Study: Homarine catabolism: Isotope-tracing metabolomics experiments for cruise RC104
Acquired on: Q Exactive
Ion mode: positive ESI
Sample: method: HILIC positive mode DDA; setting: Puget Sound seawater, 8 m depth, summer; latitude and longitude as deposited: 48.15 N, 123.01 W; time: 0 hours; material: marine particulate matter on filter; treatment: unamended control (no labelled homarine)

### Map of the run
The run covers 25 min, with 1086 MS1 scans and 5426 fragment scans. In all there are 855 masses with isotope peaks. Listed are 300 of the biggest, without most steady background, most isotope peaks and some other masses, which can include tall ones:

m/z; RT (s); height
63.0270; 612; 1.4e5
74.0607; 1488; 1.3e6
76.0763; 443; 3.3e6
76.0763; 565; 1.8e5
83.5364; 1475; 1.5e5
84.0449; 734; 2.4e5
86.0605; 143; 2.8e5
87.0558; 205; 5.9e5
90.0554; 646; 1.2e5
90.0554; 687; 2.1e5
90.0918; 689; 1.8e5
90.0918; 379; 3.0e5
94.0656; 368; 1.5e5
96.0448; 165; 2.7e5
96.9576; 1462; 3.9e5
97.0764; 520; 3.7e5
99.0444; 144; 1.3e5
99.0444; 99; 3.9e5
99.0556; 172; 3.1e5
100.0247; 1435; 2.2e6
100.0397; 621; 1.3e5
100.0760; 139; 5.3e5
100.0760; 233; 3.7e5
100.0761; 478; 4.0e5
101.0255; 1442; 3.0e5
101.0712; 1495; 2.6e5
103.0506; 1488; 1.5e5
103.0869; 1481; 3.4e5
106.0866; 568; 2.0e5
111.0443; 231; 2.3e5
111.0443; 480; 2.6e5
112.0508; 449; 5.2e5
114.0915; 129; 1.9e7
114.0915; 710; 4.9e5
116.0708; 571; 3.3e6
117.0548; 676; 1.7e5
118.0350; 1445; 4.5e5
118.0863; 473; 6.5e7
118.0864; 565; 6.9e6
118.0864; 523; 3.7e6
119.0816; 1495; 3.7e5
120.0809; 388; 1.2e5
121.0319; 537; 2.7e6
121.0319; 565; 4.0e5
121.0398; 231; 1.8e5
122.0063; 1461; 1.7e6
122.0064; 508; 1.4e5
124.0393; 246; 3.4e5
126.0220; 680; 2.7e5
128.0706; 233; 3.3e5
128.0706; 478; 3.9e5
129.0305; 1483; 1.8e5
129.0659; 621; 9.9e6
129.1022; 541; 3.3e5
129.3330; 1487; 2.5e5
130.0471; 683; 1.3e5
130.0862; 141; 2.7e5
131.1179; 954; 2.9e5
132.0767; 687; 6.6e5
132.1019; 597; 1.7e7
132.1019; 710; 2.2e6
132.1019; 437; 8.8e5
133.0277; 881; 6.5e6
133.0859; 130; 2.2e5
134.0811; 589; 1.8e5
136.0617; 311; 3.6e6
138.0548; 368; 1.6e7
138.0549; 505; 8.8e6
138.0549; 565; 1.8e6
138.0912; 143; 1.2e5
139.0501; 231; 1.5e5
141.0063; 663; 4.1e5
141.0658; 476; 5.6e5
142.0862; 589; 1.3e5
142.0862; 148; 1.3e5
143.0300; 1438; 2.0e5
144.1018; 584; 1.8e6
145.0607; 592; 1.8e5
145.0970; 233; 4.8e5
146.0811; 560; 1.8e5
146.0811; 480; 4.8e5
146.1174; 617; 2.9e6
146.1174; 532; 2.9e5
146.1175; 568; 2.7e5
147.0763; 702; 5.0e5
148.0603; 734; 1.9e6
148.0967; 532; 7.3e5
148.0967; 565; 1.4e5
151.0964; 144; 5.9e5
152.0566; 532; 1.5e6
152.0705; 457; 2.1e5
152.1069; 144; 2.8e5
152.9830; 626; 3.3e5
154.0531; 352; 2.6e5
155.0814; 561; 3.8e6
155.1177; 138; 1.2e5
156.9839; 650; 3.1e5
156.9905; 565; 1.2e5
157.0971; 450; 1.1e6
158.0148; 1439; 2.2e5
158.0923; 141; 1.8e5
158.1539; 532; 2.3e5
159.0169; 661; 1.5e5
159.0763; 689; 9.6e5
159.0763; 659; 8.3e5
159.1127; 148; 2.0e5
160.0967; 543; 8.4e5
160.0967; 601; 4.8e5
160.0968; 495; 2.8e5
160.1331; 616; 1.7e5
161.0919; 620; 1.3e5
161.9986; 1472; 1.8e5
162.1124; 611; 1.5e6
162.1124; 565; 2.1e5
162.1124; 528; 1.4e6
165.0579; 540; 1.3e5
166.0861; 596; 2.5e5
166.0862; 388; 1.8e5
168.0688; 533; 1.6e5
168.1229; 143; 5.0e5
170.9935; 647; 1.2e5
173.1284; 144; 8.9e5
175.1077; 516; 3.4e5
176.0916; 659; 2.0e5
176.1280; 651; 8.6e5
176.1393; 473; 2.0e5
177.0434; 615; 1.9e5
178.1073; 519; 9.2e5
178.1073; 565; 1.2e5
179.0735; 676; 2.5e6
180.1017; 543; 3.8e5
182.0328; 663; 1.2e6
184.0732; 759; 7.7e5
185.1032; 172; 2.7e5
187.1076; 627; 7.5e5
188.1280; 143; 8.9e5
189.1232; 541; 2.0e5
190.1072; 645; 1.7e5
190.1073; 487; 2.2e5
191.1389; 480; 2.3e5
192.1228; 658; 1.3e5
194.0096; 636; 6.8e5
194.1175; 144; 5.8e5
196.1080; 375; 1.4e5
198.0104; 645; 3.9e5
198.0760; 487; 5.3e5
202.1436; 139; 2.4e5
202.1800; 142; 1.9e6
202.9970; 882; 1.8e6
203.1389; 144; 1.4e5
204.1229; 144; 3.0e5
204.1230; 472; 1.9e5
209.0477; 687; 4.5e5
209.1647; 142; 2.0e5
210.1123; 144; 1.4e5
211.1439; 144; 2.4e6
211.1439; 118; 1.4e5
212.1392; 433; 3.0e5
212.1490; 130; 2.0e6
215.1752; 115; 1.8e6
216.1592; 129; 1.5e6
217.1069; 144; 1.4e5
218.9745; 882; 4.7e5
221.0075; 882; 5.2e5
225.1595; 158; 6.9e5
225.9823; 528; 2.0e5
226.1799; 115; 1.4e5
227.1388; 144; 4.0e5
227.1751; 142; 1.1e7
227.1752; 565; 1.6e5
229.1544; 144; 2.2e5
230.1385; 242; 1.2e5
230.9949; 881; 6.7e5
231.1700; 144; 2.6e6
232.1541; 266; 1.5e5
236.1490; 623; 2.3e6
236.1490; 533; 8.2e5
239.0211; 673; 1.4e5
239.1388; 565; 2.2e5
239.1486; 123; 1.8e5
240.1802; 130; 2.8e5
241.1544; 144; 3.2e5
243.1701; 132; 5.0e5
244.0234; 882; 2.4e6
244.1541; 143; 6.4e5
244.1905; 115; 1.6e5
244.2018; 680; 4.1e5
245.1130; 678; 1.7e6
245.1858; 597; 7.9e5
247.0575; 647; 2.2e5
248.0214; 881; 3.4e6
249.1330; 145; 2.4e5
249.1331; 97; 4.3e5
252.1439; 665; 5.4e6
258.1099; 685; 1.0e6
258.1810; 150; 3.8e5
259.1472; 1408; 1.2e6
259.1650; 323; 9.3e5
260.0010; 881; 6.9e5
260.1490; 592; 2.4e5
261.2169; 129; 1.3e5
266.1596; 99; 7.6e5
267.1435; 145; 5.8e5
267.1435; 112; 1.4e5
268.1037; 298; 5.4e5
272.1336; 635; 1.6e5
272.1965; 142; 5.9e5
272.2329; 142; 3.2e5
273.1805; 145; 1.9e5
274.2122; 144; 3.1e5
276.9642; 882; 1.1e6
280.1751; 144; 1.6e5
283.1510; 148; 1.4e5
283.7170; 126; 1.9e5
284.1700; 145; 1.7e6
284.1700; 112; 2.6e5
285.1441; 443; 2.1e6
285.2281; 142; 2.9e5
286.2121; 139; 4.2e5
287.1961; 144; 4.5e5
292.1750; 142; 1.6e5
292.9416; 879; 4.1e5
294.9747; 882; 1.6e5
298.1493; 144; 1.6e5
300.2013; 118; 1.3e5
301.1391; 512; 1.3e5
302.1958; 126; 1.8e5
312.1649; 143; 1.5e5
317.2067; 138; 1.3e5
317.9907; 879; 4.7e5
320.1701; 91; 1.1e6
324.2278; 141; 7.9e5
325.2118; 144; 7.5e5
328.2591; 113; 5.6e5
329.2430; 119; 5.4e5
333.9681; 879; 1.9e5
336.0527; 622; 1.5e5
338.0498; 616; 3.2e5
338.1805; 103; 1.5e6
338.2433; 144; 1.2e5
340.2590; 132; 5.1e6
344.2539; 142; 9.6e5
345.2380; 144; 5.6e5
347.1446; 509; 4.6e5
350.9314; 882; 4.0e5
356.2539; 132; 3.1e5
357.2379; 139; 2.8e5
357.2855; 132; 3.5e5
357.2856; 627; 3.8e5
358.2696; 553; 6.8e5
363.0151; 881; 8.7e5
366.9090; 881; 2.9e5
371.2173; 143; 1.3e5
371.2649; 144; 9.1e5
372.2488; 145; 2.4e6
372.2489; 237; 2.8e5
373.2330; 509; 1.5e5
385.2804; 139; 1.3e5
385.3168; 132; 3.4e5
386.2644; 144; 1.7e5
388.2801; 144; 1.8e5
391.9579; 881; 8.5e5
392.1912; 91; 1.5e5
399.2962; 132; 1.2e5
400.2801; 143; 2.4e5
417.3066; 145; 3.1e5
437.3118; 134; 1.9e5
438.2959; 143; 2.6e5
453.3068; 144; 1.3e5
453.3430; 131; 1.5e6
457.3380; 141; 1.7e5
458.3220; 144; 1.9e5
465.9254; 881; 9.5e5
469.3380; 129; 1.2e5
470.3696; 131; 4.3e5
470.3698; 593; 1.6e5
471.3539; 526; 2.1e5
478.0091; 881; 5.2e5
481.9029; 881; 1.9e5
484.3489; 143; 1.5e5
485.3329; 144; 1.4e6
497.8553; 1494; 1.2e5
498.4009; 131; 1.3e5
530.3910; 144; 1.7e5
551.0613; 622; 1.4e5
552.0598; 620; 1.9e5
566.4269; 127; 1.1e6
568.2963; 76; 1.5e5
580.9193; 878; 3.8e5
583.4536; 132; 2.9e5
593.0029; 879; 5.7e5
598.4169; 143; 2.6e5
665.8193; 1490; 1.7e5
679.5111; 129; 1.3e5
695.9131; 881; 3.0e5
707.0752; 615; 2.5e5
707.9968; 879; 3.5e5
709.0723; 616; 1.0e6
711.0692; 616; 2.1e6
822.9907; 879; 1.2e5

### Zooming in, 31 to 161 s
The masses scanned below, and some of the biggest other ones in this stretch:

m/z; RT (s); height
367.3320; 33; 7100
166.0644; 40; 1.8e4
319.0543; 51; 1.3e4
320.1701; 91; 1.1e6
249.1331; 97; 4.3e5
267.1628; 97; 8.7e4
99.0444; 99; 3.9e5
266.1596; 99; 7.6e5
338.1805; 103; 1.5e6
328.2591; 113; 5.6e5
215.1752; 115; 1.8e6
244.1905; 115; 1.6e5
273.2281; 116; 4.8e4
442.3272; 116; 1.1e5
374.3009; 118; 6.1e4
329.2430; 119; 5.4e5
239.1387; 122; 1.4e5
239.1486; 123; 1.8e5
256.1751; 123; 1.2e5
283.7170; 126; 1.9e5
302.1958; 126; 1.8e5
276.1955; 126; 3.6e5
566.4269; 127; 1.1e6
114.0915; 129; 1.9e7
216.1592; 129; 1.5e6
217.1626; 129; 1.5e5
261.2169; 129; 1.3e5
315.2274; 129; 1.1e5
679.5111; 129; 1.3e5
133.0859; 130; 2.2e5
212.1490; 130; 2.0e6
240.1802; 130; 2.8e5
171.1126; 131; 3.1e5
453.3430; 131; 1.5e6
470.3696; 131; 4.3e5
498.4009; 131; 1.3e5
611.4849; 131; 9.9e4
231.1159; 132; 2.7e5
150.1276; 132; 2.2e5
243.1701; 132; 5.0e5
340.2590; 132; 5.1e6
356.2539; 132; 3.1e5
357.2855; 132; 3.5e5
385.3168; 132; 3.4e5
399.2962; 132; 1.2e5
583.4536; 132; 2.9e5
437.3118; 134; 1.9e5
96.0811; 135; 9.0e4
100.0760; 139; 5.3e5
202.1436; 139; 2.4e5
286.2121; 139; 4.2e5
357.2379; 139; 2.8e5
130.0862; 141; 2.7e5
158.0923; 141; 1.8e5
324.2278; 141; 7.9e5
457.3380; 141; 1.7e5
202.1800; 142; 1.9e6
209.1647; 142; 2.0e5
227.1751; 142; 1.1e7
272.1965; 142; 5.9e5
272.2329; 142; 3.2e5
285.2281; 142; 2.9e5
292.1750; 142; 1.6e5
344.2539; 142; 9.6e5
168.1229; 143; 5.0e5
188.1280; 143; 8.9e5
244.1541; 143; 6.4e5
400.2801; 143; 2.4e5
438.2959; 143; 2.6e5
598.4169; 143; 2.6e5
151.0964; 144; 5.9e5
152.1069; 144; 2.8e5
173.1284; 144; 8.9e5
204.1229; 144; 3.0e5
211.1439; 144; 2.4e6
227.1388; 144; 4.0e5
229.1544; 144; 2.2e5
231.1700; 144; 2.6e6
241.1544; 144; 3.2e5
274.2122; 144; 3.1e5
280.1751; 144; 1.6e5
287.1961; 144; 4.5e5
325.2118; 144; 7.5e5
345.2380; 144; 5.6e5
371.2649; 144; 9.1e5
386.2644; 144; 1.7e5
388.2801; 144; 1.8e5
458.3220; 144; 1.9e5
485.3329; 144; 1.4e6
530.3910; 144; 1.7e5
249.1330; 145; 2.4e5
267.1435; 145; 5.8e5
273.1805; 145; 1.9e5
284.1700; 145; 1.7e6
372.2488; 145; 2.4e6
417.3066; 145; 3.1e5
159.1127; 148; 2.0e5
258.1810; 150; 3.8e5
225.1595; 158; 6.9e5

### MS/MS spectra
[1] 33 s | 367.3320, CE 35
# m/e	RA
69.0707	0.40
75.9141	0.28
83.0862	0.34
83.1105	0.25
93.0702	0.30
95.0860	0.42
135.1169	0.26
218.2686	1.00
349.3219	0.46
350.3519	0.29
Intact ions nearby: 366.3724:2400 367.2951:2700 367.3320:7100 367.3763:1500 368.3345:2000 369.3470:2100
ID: Losses from the precursor: H2O to 349.3219. Low-mass fragments fit 135.1169 C10H15+, 95.0860 C7H11+, 93.0702 C7H9+, 83.0862 C6H11+. Formula: undetermined. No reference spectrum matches.

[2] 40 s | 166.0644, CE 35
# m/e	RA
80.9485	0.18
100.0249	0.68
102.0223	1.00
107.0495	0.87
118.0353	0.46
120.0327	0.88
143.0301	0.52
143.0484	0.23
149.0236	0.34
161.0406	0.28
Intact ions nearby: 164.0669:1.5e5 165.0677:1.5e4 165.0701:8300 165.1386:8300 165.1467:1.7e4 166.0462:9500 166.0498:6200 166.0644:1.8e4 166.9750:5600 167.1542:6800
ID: Low-mass fragments fit 107.0495 C7H7O+. Formula: undetermined. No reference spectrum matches. The spectrum may be mixed.

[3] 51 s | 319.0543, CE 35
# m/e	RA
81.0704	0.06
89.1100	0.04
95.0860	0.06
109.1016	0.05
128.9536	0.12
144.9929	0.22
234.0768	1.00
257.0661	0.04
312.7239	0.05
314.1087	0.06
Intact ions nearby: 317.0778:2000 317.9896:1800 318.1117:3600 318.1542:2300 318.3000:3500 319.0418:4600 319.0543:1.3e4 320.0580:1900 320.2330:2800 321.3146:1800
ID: Low-mass fragments fit 95.0860 C7H11+, 81.0704 C6H9+. Formula: undetermined. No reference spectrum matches.

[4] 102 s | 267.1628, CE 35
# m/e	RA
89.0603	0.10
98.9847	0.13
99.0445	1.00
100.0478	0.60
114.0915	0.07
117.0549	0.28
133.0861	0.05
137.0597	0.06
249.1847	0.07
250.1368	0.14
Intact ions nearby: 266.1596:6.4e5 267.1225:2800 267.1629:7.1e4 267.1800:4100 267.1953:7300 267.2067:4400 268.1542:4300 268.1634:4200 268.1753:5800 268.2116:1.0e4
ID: Likely formula C11H20O6 ([M+NH4]+, ion C11H24NO6+). What was isolated is the M+1 isotope of that ion.

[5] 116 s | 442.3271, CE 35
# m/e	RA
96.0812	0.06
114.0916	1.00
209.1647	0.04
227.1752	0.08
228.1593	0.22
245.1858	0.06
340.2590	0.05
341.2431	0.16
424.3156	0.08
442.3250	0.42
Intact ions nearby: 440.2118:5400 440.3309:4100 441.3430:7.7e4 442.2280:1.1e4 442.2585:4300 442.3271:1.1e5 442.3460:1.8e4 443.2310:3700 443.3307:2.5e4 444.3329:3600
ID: Likely formula C23H43N3O5 ([M+H]+, ion C23H44N3O5+).
Fragment ions: 442.3250 = C23H44N3O5+ precursor | 245.1858 = C12H25N2O3+ | 228.1593 = C12H22NO3+ | 227.1752 = C12H23N2O2+ | 209.1647 = C12H21N2O+ | 114.0916 = C6H12NO+ | 96.0812 = C6H10N+

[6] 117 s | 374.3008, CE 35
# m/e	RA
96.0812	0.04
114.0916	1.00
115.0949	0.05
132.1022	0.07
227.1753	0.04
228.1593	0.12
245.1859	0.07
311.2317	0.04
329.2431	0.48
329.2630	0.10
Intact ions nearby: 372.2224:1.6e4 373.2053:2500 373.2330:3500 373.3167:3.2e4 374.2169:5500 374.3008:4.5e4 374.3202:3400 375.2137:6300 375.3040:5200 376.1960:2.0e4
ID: Losses from the precursor: C2H7N to 329.2431. Low-mass fragments fit 132.1022 C6H14NO2+, 114.0916 C6H12NO+. Formula: undetermined. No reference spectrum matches.

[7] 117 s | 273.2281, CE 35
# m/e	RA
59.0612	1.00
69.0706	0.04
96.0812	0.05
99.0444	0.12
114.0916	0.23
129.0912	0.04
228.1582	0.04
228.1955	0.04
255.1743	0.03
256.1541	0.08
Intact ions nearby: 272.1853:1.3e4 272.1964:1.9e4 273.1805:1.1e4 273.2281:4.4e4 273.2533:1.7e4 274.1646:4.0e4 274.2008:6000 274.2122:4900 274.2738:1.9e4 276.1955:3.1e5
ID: Low-mass fragments fit 114.0916 C6H12NO+, 96.0812 C6H10N+. Formula: undetermined. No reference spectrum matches.

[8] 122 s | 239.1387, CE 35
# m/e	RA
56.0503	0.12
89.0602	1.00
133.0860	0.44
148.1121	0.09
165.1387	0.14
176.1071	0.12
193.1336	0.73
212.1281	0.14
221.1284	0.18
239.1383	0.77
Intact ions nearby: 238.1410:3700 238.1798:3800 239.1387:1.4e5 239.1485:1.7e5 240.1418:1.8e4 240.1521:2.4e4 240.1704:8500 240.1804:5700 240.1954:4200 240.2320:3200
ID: Best ion formula, uncertain: C12H19N2O3+. The spectrum may be mixed.
Fragment ions: 239.1383 = C12H19N2O3+ precursor | 221.1284 = C12H17N2O2+ (H2O lost) | 212.1281 = C11H18NO3+ (HCN lost) | 193.1336 = C11H17N2O+ (CH2O2 lost) | 176.1071 = C11H14NO+ (CH5NO2 lost) | 165.1387 = C10H17N2+ (C2H2O3 lost) | 148.1121 = C10H14N+ (C2H5NO3 lost) | 56.0503 = C3H6N+

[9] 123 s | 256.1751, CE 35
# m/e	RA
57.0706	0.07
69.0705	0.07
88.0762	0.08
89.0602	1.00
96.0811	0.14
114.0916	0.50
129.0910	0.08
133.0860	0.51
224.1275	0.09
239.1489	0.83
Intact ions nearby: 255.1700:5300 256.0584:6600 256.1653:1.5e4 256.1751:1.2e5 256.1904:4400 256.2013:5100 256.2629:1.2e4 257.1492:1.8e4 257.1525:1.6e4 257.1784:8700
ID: The ion is C10H26NO6+.
Fragment ions: 239.1489 = C10H23O6+ (NH3 lost) | 133.0860 = C6H13O3+ | 129.0910 = C7H13O2+ | 89.0602 = C4H9O2+ | 69.0705 = C5H9+ | 57.0706 = C4H9+

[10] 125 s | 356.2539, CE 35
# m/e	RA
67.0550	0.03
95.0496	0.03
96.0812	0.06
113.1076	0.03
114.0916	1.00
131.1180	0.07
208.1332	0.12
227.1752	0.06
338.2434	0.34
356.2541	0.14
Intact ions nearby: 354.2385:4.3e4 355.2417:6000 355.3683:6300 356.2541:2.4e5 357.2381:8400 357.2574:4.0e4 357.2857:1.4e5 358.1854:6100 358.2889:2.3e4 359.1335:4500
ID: Likely formula C18H33N3O4 ([M+H]+, ion C18H34N3O4+).
Ranked candidates for C18H33N3O4 [M+H]+: CC(=O)CCCC(=O)NCCCCCC(=O)NCCCCCC(N)=O (in silico) 23% | other 77%
Fragment ions: 356.2541 = C18H34N3O4+ precursor | 227.1752 = C12H23N2O2+ | 208.1332 = C12H18NO2+ | 131.1180 = C6H15N2O+ | 114.0916 = C6H12NO+ | 96.0812 = C6H10N+

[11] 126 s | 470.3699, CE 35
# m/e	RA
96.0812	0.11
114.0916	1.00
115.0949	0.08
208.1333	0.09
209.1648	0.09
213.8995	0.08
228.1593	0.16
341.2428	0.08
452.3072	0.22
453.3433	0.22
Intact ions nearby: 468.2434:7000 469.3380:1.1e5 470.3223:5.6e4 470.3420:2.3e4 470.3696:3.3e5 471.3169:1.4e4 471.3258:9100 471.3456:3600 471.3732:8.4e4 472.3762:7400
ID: Best ion formula, uncertain: C24H48N5O4+.
Fragment ions: 453.3433 = C24H45N4O4+ (NH3 lost) | 228.1593 = C12H22NO3+ | 209.1648 = C12H21N2O+ | 208.1333 = C12H18NO2+ | 114.0916 = C6H12NO+ | 96.0812 = C6H10N+

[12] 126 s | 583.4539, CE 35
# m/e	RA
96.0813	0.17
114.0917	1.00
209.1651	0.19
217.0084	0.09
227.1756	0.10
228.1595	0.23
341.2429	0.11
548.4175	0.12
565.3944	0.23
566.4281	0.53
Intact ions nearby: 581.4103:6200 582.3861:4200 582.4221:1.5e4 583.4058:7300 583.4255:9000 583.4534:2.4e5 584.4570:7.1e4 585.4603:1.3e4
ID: Best ion formula, uncertain: C30H59N6O5+.
Ranked candidates for C30H55N5O5 [M+NH4]+: O=C1CCCCCNC(=O)CCCCCNC(=O)CCCCCNC(=O)CCCCCNC(=O)CCCCCN1 49% | other 51%
Fragment ions: 566.4281 = C30H56N5O5+ (NH3 lost) | 548.4175 = C30H54N5O4+ (H2O + NH3 lost) | 341.2429 = C16H31N5O3+• | 228.1595 = C12H22NO3+ | 227.1756 = C12H23N2O2+ | 209.1651 = C12H21N2O+ | 114.0917 = C6H12NO+ | 96.0813 = C6H10N+

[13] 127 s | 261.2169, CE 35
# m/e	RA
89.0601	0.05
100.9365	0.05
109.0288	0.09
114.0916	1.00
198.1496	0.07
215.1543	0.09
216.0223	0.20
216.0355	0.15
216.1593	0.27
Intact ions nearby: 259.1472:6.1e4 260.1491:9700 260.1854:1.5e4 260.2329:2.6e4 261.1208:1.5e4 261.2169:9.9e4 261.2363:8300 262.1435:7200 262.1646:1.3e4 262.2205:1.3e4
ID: Best ion formula, uncertain: C13H29N2O3+.
Fragment ions: 216.1593 = C11H22NO3+ (C2H7N lost) | 198.1496 = C11H20NO2+ | 114.0916 = C6H12NO+ | 109.0288 = C6H5O2+

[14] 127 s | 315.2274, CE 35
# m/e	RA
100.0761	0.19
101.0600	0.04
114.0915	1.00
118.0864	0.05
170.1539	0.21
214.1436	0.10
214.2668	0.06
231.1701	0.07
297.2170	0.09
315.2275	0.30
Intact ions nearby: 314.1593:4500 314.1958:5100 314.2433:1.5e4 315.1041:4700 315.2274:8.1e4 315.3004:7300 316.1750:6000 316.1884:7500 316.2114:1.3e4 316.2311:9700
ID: Likely formula C16H30N2O4 ([M+H]+, ion C16H31N2O4+).
Fragment ions: 315.2275 = C16H31N2O4+ precursor | 231.1701 = C11H23N2O3+ (C5H8O lost) | 214.1436 = C11H20NO3+ | 170.1539 = C10H20NO+ | 118.0864 = C5H12NO2+ | 114.0915 = C6H12NO+ | 101.0600 = C5H9O2+ | 100.0761 = C5H10NO+

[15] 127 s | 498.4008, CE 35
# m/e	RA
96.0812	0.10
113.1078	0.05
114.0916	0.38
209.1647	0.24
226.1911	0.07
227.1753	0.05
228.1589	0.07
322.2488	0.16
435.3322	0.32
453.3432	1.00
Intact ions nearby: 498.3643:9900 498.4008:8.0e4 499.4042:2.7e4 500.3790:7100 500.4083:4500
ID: Low-mass fragments fit 114.0916 C6H12NO+, 113.1078 C6H13N2+, 96.0812 C6H10N+. Formula: undetermined. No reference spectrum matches.

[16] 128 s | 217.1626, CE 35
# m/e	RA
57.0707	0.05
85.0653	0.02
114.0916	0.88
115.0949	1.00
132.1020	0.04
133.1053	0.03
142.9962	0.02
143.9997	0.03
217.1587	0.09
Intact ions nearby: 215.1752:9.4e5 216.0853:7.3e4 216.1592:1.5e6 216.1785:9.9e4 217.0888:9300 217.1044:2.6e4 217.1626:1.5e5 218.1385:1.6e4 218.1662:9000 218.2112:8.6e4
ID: The ion is C11H22NO3+. What was isolated is the M+1 isotope of that ion.

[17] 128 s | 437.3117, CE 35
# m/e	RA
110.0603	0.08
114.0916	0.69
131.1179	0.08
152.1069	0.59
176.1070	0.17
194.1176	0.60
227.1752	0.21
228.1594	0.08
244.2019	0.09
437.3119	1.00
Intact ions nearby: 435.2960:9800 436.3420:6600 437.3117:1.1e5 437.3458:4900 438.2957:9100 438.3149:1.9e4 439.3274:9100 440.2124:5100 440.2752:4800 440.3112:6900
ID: Likely formula C23H40N4O4 ([M+H]+, ion C23H41N4O4+).
Fragment ions: 437.3119 = C23H41N4O4+ precursor | 244.2019 = C12H26N3O2+ | 228.1594 = C12H22NO3+ | 227.1752 = C12H23N2O2+ | 194.1176 = C11H16NO2+ | 176.1070 = C11H14NO+ | 152.1069 = C9H14NO+ | 131.1179 = C6H15N2O+ | 114.0916 = C6H12NO+ | 110.0603 = C6H8NO+

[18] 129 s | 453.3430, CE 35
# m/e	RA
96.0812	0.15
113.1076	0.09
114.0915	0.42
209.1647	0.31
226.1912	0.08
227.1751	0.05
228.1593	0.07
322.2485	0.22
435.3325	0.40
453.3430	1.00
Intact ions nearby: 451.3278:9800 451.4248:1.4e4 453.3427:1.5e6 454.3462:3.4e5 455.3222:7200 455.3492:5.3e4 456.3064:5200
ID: The ion is C24H45N4O4+. Likely class: Lactams.
Fragment ions: 453.3430 = C24H45N4O4+ precursor | 228.1593 = C12H22NO3+ | 227.1751 = C12H23N2O2+ | 226.1912 = C12H24N3O+ | 209.1647 = C12H21N2O+ | 114.0915 = C6H12NO+ | 113.1076 = C6H13N2+ | 96.0812 = C6H10N+

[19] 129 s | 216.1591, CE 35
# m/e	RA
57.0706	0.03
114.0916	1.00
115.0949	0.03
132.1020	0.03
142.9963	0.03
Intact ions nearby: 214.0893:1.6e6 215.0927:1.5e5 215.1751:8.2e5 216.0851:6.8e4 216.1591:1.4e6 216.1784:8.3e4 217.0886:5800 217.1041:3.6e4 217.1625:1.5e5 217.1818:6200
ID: The ion is C11H22NO3+. Likely class: Fatty Acyls.
Fragment ions: 114.0916 = C6H12NO+

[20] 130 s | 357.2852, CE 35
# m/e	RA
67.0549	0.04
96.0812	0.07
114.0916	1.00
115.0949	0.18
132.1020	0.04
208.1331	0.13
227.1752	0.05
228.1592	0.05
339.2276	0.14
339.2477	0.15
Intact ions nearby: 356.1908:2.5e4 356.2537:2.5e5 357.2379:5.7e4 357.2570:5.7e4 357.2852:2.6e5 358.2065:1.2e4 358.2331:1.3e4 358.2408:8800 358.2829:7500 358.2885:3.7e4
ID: Tentatively O=C1CCCCCNC(=O)CCCCCNC(=O)CCCCCN1 (C18H33N3O3, [M+NH4]+). This ion alone may not settle the call.
Fragment ions: 228.1592 = C12H22NO3+ | 227.1752 = C12H23N2O2+ | 114.0916 = C6H12NO+ | 96.0812 = C6H10N+

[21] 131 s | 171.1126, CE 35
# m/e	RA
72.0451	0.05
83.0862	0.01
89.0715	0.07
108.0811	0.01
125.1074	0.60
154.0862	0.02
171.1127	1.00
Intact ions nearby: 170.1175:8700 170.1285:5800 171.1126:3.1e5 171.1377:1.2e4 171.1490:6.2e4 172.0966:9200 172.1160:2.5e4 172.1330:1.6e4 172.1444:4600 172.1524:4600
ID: Likely formula C8H14N2O2 ([M+H]+, ion C8H15N2O2+).
Fragment ions: 171.1127 = C8H15N2O2+ precursor | 125.1074 = C7H13N2+ (CH2O2 lost) | 89.0715 = C3H9N2O+ (C5H6O lost) | 72.0451 = C3H6NO+ (C5H9NO lost)

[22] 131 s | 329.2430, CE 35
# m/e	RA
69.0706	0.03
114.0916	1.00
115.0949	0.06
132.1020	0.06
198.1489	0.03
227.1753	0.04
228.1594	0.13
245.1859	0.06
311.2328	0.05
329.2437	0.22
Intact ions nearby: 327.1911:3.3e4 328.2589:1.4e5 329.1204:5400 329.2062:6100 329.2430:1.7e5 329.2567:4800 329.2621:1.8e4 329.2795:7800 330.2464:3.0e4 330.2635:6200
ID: Likely formula C17H32N2O4 ([M+H]+, ion C17H33N2O4+). Likely class: Fatty Acyls.
Ranked candidates for C17H32N2O4 [M+H]+: CCCCC(=O)NCCCCCC(=O)NCCCCCC(=O)O (in silico) 10% | CC(C)CC(=O)NCCCCCC(=O)NCCCCCC(=O)O (in silico) 5% | other 85%
Fragment ions: 329.2437 = C17H33N2O4+ precursor | 311.2328 = C17H31N2O3+ (H2O lost) | 245.1859 = C12H25N2O3+ (C5H8O lost) | 228.1594 = C12H22NO3+ | 227.1753 = C12H23N2O2+ | 132.1020 = C6H14NO2+ | 114.0916 = C6H12NO+

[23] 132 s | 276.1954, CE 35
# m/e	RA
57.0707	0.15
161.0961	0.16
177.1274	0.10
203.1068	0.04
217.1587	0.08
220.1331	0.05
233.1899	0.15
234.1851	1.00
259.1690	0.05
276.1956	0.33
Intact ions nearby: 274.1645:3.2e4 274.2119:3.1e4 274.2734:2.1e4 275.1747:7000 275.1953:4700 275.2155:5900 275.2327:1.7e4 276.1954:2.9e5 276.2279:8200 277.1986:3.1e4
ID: The ion is C17H26NO2+.
Ranked candidates for C17H25NO2 [M+H]+: CC(C)(C)c1cc(C2CC(=O)N2)cc(C(C)(C)C)c1O (in silico) 10% | 3-(3,5-ditert-butyl-2-hydroxyphenyl)prop-2-enamide, CC(C)(C)c1cc(C=CC(N)=O)c(O)c(C(C)(C)C)c1 3% | other 87%
Fragment ions: 276.1956 = C17H26NO2+ precursor | 234.1851 = C15H24NO+ (C2H2O lost) | 233.1899 = C16H25O+ (HNCO lost) | 220.1331 = C13H18NO2+ (C4H8 lost) | 217.1587 = C15H21O+ (C2H5NO lost) | 177.1274 = C12H17O+ (C5H9NO lost) | 161.0961 = C11H13O+ | 57.0707 = C4H9+

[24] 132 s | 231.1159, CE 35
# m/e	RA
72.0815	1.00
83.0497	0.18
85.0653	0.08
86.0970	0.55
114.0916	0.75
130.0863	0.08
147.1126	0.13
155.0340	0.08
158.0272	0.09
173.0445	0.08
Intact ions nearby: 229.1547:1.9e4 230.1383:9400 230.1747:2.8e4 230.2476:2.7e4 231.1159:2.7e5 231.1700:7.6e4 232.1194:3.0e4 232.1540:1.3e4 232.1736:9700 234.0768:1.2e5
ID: The ion is C10H19N2O2S+. This scan alone may not settle the call.
Fragment ions: 158.0272 = C6H8NO2S+ (C4H11N lost) | 147.1126 = C6H15N2O2+ (C4H4S lost) | 130.0863 = C6H12NO2+ | 114.0916 = C6H12NO+ | 86.0970 = C5H12N+ | 85.0653 = C5H9O+ | 83.0497 = C5H7O+ | 72.0815 = C4H10N+

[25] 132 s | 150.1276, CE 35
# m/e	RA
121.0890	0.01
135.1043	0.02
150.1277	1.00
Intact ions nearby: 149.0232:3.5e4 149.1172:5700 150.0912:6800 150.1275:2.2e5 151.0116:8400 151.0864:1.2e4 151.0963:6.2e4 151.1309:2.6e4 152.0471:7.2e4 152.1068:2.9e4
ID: The ion is C10H16N+.
Fragment ions: 150.1277 = C10H16N+ precursor | 135.1043 = C9H13N+• | 121.0890 = C8H11N+•

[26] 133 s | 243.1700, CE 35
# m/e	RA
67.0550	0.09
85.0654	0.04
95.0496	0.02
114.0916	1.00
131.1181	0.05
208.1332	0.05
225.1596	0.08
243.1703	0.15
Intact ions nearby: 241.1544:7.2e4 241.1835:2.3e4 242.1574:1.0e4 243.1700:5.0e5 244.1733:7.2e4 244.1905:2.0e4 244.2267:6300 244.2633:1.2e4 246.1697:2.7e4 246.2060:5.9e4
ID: Likely formula C12H22N2O3 ([M+H]+, ion C12H23N2O3+). Likely class: Fatty Acyls.
Fragment ions: 243.1703 = C12H23N2O3+ precursor | 225.1596 = C12H21N2O2+ (H2O lost) | 208.1332 = C12H18NO2+ (H2O + NH3 lost) | 131.1181 = C6H15N2O+ | 114.0916 = C6H12NO+ | 67.0550 = C5H7+

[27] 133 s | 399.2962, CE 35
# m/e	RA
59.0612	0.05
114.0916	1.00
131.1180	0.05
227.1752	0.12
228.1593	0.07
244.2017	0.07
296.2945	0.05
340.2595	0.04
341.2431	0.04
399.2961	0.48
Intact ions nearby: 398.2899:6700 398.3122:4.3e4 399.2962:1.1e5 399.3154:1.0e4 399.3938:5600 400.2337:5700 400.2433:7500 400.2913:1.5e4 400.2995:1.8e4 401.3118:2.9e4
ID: Likely formula C20H38N4O4 ([M+H]+, ion C20H39N4O4+).
Ranked candidates for C20H38N4O4 [M+H]+: CC(=O)NCCCCCC(=O)NCCCCCC(=O)NCCCCCC(N)=O (in silico) 13% | 6-acetamido-N-[4-(6-acetamidohexanoylamino)butyl]hexanamide, CC(=O)NCCCCCC(=O)NCCCCNC(=O)CCCCCNC(C)=O 5% | other 82%
Fragment ions: 399.2961 = C20H39N4O4+ precursor | 244.2017 = C12H26N3O2+ | 228.1593 = C12H22NO3+ | 227.1752 = C12H23N2O2+ | 131.1180 = C6H15N2O+ | 114.0916 = C6H12NO+ | 59.0612 = C2H7N2+

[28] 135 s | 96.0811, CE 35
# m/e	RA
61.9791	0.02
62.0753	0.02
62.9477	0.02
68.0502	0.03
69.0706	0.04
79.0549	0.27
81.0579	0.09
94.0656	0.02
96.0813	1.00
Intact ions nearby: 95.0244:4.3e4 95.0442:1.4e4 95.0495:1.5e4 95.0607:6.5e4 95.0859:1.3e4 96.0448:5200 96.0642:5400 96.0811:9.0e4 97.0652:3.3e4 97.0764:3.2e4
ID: The ion is C6H10N+.
Fragment ions: 96.0813 = C6H10N+ precursor | 79.0549 = C6H7+ (NH3 lost) | 69.0706 = C5H9+ (HCN lost) | 68.0502 = C4H6N+ (C2H4 lost)

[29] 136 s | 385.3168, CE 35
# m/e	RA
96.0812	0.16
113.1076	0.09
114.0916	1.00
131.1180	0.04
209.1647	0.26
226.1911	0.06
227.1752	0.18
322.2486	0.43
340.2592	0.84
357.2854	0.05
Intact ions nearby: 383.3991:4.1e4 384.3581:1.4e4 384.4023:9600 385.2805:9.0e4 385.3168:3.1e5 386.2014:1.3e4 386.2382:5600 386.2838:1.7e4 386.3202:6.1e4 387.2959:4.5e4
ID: Losses from the precursor: C2H7N to 340.2592. Low-mass fragments fit 114.0916 C6H12NO+, 113.1076 C6H13N2+, 96.0812 C6H10N+. Formula: undetermined. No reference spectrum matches.

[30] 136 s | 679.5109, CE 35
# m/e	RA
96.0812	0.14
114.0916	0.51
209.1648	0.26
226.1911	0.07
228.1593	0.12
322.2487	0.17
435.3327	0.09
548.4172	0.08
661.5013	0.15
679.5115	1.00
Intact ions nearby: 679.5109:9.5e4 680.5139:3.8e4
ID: Appears at about the same time as scan 20, and the two masses fit one molecule, C18H33N3O3, as [M+NH4]+ there and [2M+H]+ here. The ion is then C36H67N6O6+.
Fragment ions: 679.5115 = C36H67N6O6+ precursor | 661.5013 = C36H65N6O5+ (H2O lost) | 548.4172 = C30H54N5O4+ | 322.2487 = C16H30N6O+• | 228.1593 = C12H22NO3+ | 209.1648 = C12H21N2O+ | 114.0916 = C6H12NO+ | 96.0812 = C6H10N+

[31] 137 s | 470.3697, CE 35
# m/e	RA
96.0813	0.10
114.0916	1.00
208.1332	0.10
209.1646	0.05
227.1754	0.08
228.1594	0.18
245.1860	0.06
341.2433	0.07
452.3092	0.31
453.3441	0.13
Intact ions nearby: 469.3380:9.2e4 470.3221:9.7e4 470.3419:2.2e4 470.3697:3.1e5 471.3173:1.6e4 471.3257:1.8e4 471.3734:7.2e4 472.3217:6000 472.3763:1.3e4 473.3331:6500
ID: Best ion formula, uncertain: C24H48N5O4+.
Fragment ions: 453.3441 = C24H45N4O4+ (NH3 lost) | 245.1860 = C12H25N2O3+ | 228.1594 = C12H22NO3+ | 227.1754 = C12H23N2O2+ | 209.1646 = C12H21N2O+ | 208.1332 = C12H18NO2+ | 114.0916 = C6H12NO+ | 96.0813 = C6H10N+

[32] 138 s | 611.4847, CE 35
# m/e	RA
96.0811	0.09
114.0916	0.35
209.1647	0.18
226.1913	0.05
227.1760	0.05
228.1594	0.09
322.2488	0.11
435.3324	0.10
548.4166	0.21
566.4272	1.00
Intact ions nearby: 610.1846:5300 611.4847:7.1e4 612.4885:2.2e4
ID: Low-mass fragments fit 114.0916 C6H12NO+, 96.0811 C6H10N+. Formula: undetermined. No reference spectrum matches.

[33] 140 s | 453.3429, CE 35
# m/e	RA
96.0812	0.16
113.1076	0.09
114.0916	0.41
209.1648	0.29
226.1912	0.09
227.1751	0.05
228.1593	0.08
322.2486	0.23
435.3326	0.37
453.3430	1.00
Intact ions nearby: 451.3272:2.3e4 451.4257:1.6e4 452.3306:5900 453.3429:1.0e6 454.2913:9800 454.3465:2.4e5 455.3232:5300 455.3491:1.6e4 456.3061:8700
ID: The ion is C24H45N4O4+.
Fragment ions: 453.3430 = C24H45N4O4+ precursor | 228.1593 = C12H22NO3+ | 227.1751 = C12H23N2O2+ | 226.1912 = C12H24N3O+ | 209.1648 = C12H21N2O+ | 114.0916 = C6H12NO+ | 113.1076 = C6H13N2+ | 96.0812 = C6H10N+

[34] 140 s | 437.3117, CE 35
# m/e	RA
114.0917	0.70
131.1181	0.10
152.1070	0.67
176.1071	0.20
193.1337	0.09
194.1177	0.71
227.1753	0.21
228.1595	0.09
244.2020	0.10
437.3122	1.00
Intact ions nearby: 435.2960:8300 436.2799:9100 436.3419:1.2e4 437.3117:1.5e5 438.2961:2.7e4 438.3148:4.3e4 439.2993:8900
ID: Likely formula C23H40N4O4 ([M+H]+, ion C23H41N4O4+).
Fragment ions: 437.3122 = C23H41N4O4+ precursor | 244.2020 = C12H26N3O2+ | 228.1595 = C12H22NO3+ | 227.1753 = C12H23N2O2+ | 194.1177 = C11H16NO2+ | 193.1337 = C11H17N2O+ | 176.1071 = C11H14NO+ | 152.1070 = C9H14NO+ | 131.1181 = C6H15N2O+ | 114.0917 = C6H12NO+

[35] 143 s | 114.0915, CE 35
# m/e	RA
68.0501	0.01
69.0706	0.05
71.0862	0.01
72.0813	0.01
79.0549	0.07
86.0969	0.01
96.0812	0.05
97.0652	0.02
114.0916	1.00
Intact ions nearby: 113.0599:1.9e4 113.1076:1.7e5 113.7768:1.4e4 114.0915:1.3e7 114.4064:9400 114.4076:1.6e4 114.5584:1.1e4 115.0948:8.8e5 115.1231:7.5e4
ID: The ion is C6H12NO+.
Fragment ions: 114.0916 = C6H12NO+ precursor | 97.0652 = C6H9O+ (NH3 lost) | 96.0812 = C6H10N+ (H2O lost) | 86.0969 = C5H12N+ (CO lost) | 79.0549 = C6H7+ (H2O + NH3 lost) | 72.0813 = C4H10N+ (C2H2O lost) | 71.0862 = C5H11+ (HNCO lost) | 69.0706 = C5H9+ (CH3NO lost) | 68.0501 = C4H6N+ (C2H6O lost)

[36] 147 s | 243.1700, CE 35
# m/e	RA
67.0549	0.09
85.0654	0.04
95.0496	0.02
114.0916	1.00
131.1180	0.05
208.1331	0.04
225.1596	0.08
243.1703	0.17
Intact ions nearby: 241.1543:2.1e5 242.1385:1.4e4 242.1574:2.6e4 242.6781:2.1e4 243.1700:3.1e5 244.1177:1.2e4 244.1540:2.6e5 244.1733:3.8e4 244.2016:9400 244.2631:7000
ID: Likely formula C12H22N2O3 ([M+H]+, ion C12H23N2O3+). Likely class: Fatty Acyls.
Fragment ions: 243.1703 = C12H23N2O3+ precursor | 225.1596 = C12H21N2O2+ (H2O lost) | 208.1331 = C12H18NO2+ (H2O + NH3 lost) | 131.1180 = C6H15N2O+ | 114.0916 = C6H12NO+ | 67.0549 = C5H7+

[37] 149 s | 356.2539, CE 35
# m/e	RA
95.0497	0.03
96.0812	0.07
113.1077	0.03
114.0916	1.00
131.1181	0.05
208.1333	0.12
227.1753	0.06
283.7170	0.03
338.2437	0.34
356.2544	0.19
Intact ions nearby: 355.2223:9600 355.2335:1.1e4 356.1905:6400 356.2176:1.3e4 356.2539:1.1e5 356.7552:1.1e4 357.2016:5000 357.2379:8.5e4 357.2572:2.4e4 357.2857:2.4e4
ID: Likely formula C18H33N3O4 ([M+H]+, ion C18H34N3O4+).
Ranked candidates for C18H33N3O4 [M+H]+: CC(=O)CCCC(=O)NCCCCCC(=O)NCCCCCC(N)=O (in silico) 23% | other 77%
Fragment ions: 356.2544 = C18H34N3O4+ precursor | 227.1753 = C12H23N2O2+ | 208.1333 = C12H18NO2+ | 131.1181 = C6H15N2O+ | 114.0916 = C6H12NO+ | 96.0812 = C6H10N+

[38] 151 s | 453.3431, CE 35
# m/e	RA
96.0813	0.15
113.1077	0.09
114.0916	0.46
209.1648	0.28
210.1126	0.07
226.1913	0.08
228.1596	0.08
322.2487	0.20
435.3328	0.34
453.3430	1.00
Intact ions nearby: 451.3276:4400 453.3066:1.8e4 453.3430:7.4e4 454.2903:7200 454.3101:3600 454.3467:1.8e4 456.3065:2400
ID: The ion is C24H45N4O4+.
Fragment ions: 453.3430 = C24H45N4O4+ precursor | 228.1596 = C12H22NO3+ | 226.1913 = C12H24N3O+ | 210.1126 = C11H16NO3+ | 209.1648 = C12H21N2O+ | 114.0916 = C6H12NO+ | 113.1077 = C6H13N2+ | 96.0813 = C6H10N+

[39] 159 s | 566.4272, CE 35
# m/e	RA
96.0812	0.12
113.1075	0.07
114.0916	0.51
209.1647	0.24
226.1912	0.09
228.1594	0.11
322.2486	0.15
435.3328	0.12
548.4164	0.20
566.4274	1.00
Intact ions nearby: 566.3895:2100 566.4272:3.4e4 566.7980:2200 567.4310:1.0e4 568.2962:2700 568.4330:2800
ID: Tentatively O=C1CCCCCNC(=O)CCCCCNC(=O)CCCCCNC(=O)CCCCCNC(=O)CCCCCN1 (C30H55N5O5, [M+H]+).
Ranked candidates for C30H55N5O5 [M+H]+: O=C1CCCCCNC(=O)CCCCCNC(=O)CCCCCNC(=O)CCCCCNC(=O)CCCCCN1 58% | other 42%
Fragment ions: 566.4274 = C30H56N5O5+ precursor | 435.3328 = C24H43N4O3+ | 228.1594 = C12H22NO3+ | 226.1912 = C12H24N3O+ | 209.1647 = C12H21N2O+ | 114.0916 = C6H12NO+ | 113.1075 = C6H13N2+ | 96.0812 = C6H10N+

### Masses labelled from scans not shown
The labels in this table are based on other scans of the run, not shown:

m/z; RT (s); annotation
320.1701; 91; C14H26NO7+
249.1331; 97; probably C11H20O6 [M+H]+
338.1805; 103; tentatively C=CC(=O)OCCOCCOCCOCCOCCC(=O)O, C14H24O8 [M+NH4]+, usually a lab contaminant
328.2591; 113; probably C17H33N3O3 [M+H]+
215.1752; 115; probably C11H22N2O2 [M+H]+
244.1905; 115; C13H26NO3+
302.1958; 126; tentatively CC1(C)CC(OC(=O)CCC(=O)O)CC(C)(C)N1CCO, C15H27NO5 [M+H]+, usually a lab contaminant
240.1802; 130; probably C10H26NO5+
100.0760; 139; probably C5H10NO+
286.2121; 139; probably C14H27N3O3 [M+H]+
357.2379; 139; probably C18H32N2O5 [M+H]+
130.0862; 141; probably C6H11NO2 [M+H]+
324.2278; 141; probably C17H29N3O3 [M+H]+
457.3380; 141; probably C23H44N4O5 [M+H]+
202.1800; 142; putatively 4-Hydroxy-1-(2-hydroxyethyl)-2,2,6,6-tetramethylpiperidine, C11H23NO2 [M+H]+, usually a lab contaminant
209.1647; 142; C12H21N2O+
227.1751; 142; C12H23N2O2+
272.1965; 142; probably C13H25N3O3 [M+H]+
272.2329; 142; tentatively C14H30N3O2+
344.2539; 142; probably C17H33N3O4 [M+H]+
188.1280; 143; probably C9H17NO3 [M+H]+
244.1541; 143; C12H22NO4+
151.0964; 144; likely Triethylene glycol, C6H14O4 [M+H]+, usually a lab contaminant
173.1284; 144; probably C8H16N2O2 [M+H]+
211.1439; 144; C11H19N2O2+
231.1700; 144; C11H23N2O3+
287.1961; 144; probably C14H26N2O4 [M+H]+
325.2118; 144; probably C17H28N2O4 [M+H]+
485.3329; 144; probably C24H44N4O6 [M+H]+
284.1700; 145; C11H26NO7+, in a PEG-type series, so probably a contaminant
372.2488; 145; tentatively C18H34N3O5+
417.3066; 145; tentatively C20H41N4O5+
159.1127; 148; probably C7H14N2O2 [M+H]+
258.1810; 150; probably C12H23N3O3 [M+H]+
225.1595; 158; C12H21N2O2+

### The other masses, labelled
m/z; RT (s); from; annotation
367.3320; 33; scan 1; unlabelled
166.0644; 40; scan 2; unlabelled
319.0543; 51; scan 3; unlabelled
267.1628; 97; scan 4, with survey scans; probably an isotope peak of 266.1596
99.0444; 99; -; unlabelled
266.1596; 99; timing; probably [M+NH4]+ of the molecule that gives 249.1331 (C11H20O6)
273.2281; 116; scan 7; unlabelled
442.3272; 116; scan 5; probably C23H43N3O5 [M+H]+
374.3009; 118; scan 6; unlabelled
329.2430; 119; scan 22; probably C17H32N2O4 [M+H]+
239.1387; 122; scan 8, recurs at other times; tentatively C12H19N2O3+ (the spectrum may be mixed) (perhaps background, or a peak's tail)
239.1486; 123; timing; probably an in-source fragment of the molecule that gives 256.1751 (C10H26NO6+), in a PEG-type series, so probably a contaminant
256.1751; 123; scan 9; C10H26NO6+, in a PEG-type series, so probably a contaminant
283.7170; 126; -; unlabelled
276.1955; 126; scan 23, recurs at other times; C17H26NO2+ (perhaps background, or a peak's tail)
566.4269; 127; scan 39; tentatively O=C1CCCCCNC(=O)CCCCCNC(=O)CCCCCNC(=O)CCCCCNC(=O)CCCCCN1, C30H55N5O5 [M+H]+, usually a lab contaminant
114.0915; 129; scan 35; C6H12NO+
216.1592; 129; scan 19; C11H22NO3+
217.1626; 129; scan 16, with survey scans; probably an isotope peak of 216.1592
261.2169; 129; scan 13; tentatively C13H29N2O3+
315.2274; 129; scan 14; probably C16H30N2O4 [M+H]+
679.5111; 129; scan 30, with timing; probably [2M+H]+ of the molecule that gives 357.2855 (tentatively O=C1CCCCCNC(=O)CCCCCNC(=O)CCCCCN1), usually a lab contaminant
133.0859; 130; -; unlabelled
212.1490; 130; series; likely an ethoxylated polymer, one of a series with steps of C2H4O
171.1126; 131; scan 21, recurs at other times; probably C8H14N2O2 [M+H]+ (perhaps background, or a peak's tail)
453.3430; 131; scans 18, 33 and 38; C24H45N4O4+
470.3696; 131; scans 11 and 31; tentatively C24H48N5O4+
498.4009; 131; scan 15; unlabelled
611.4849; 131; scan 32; unlabelled
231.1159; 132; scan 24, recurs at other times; probably C10H19N2O2S+ (perhaps background, or a peak's tail)
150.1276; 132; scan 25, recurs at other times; C10H16N+ (perhaps background, or a peak's tail)
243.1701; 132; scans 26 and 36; probably C12H22N2O3 [M+H]+
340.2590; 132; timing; probably [M+H]+ of the molecule that gives 357.2855 (tentatively O=C1CCCCCNC(=O)CCCCCNC(=O)CCCCCN1), usually a lab contaminant
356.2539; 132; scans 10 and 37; probably C18H33N3O4 [M+H]+
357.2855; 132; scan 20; tentatively O=C1CCCCCNC(=O)CCCCCNC(=O)CCCCCN1, C18H33N3O3 [M+NH4]+, usually a lab contaminant
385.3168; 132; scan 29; unlabelled
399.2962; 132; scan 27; probably C20H38N4O4 [M+H]+
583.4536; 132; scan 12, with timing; probably [M+NH4]+ of the molecule that gives 566.4269 (C30H55N5O5), usually a lab contaminant
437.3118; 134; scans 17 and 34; probably C23H40N4O4 [M+H]+
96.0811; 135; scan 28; C6H10N+
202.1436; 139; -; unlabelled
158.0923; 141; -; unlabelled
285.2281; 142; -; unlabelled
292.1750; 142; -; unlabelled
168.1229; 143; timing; probably [M+NH4]+ of the molecule that gives 151.0964 (likely Triethylene glycol), usually a lab contaminant
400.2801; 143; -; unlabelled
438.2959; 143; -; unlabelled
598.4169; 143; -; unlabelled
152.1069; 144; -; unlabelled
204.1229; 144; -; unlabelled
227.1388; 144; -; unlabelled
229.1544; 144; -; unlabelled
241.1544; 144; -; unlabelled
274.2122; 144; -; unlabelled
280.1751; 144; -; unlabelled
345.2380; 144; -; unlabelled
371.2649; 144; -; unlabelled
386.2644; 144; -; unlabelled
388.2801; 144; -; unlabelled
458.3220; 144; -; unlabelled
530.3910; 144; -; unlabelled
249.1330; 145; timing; probably [M+H-H2O]+ of the molecule that gives 284.1700 (C11H22O7), in a PEG-type series, so probably a contaminant
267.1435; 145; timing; probably [M+H]+ of the molecule that gives 284.1700 (C11H22O7), in a PEG-type series, so probably a contaminant
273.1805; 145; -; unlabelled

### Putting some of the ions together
- At 97 s, 2 masses probably come from one molecule, C11H20O6: 249.1331 [M+H]+ and 266.1596 [M+NH4]+.
- At 127 s, 2 masses probably come from one molecule, tentatively O=C1CCCCCNC(=O)CCCCCNC(=O)CCCCCNC(=O)CCCCCNC(=O)CCCCCN1 (C30H55N5O5), usually a lab contaminant: 566.4269 [M+H]+ and 583.4536 [M+NH4]+.
- At 132 s, 3 masses probably come from one molecule, tentatively O=C1CCCCCNC(=O)CCCCCNC(=O)CCCCCN1 (C18H33N3O3), usually a lab contaminant: 357.2855 [M+NH4]+, 340.2590 [M+H]+ and 679.5111 [2M+H]+.
- At 144 s, 2 masses probably come from one molecule, likely Triethylene glycol (C6H14O4), usually a lab contaminant: 151.0964 [M+H]+ and 168.1229 [M+NH4]+.
- At 145 s, 3 masses probably come from one molecule, C11H22O7, in a PEG-type series, so probably a contaminant: 284.1700 [M+NH4]+, 267.1435 [M+H]+ and 249.1330 [M+H-H2O]+.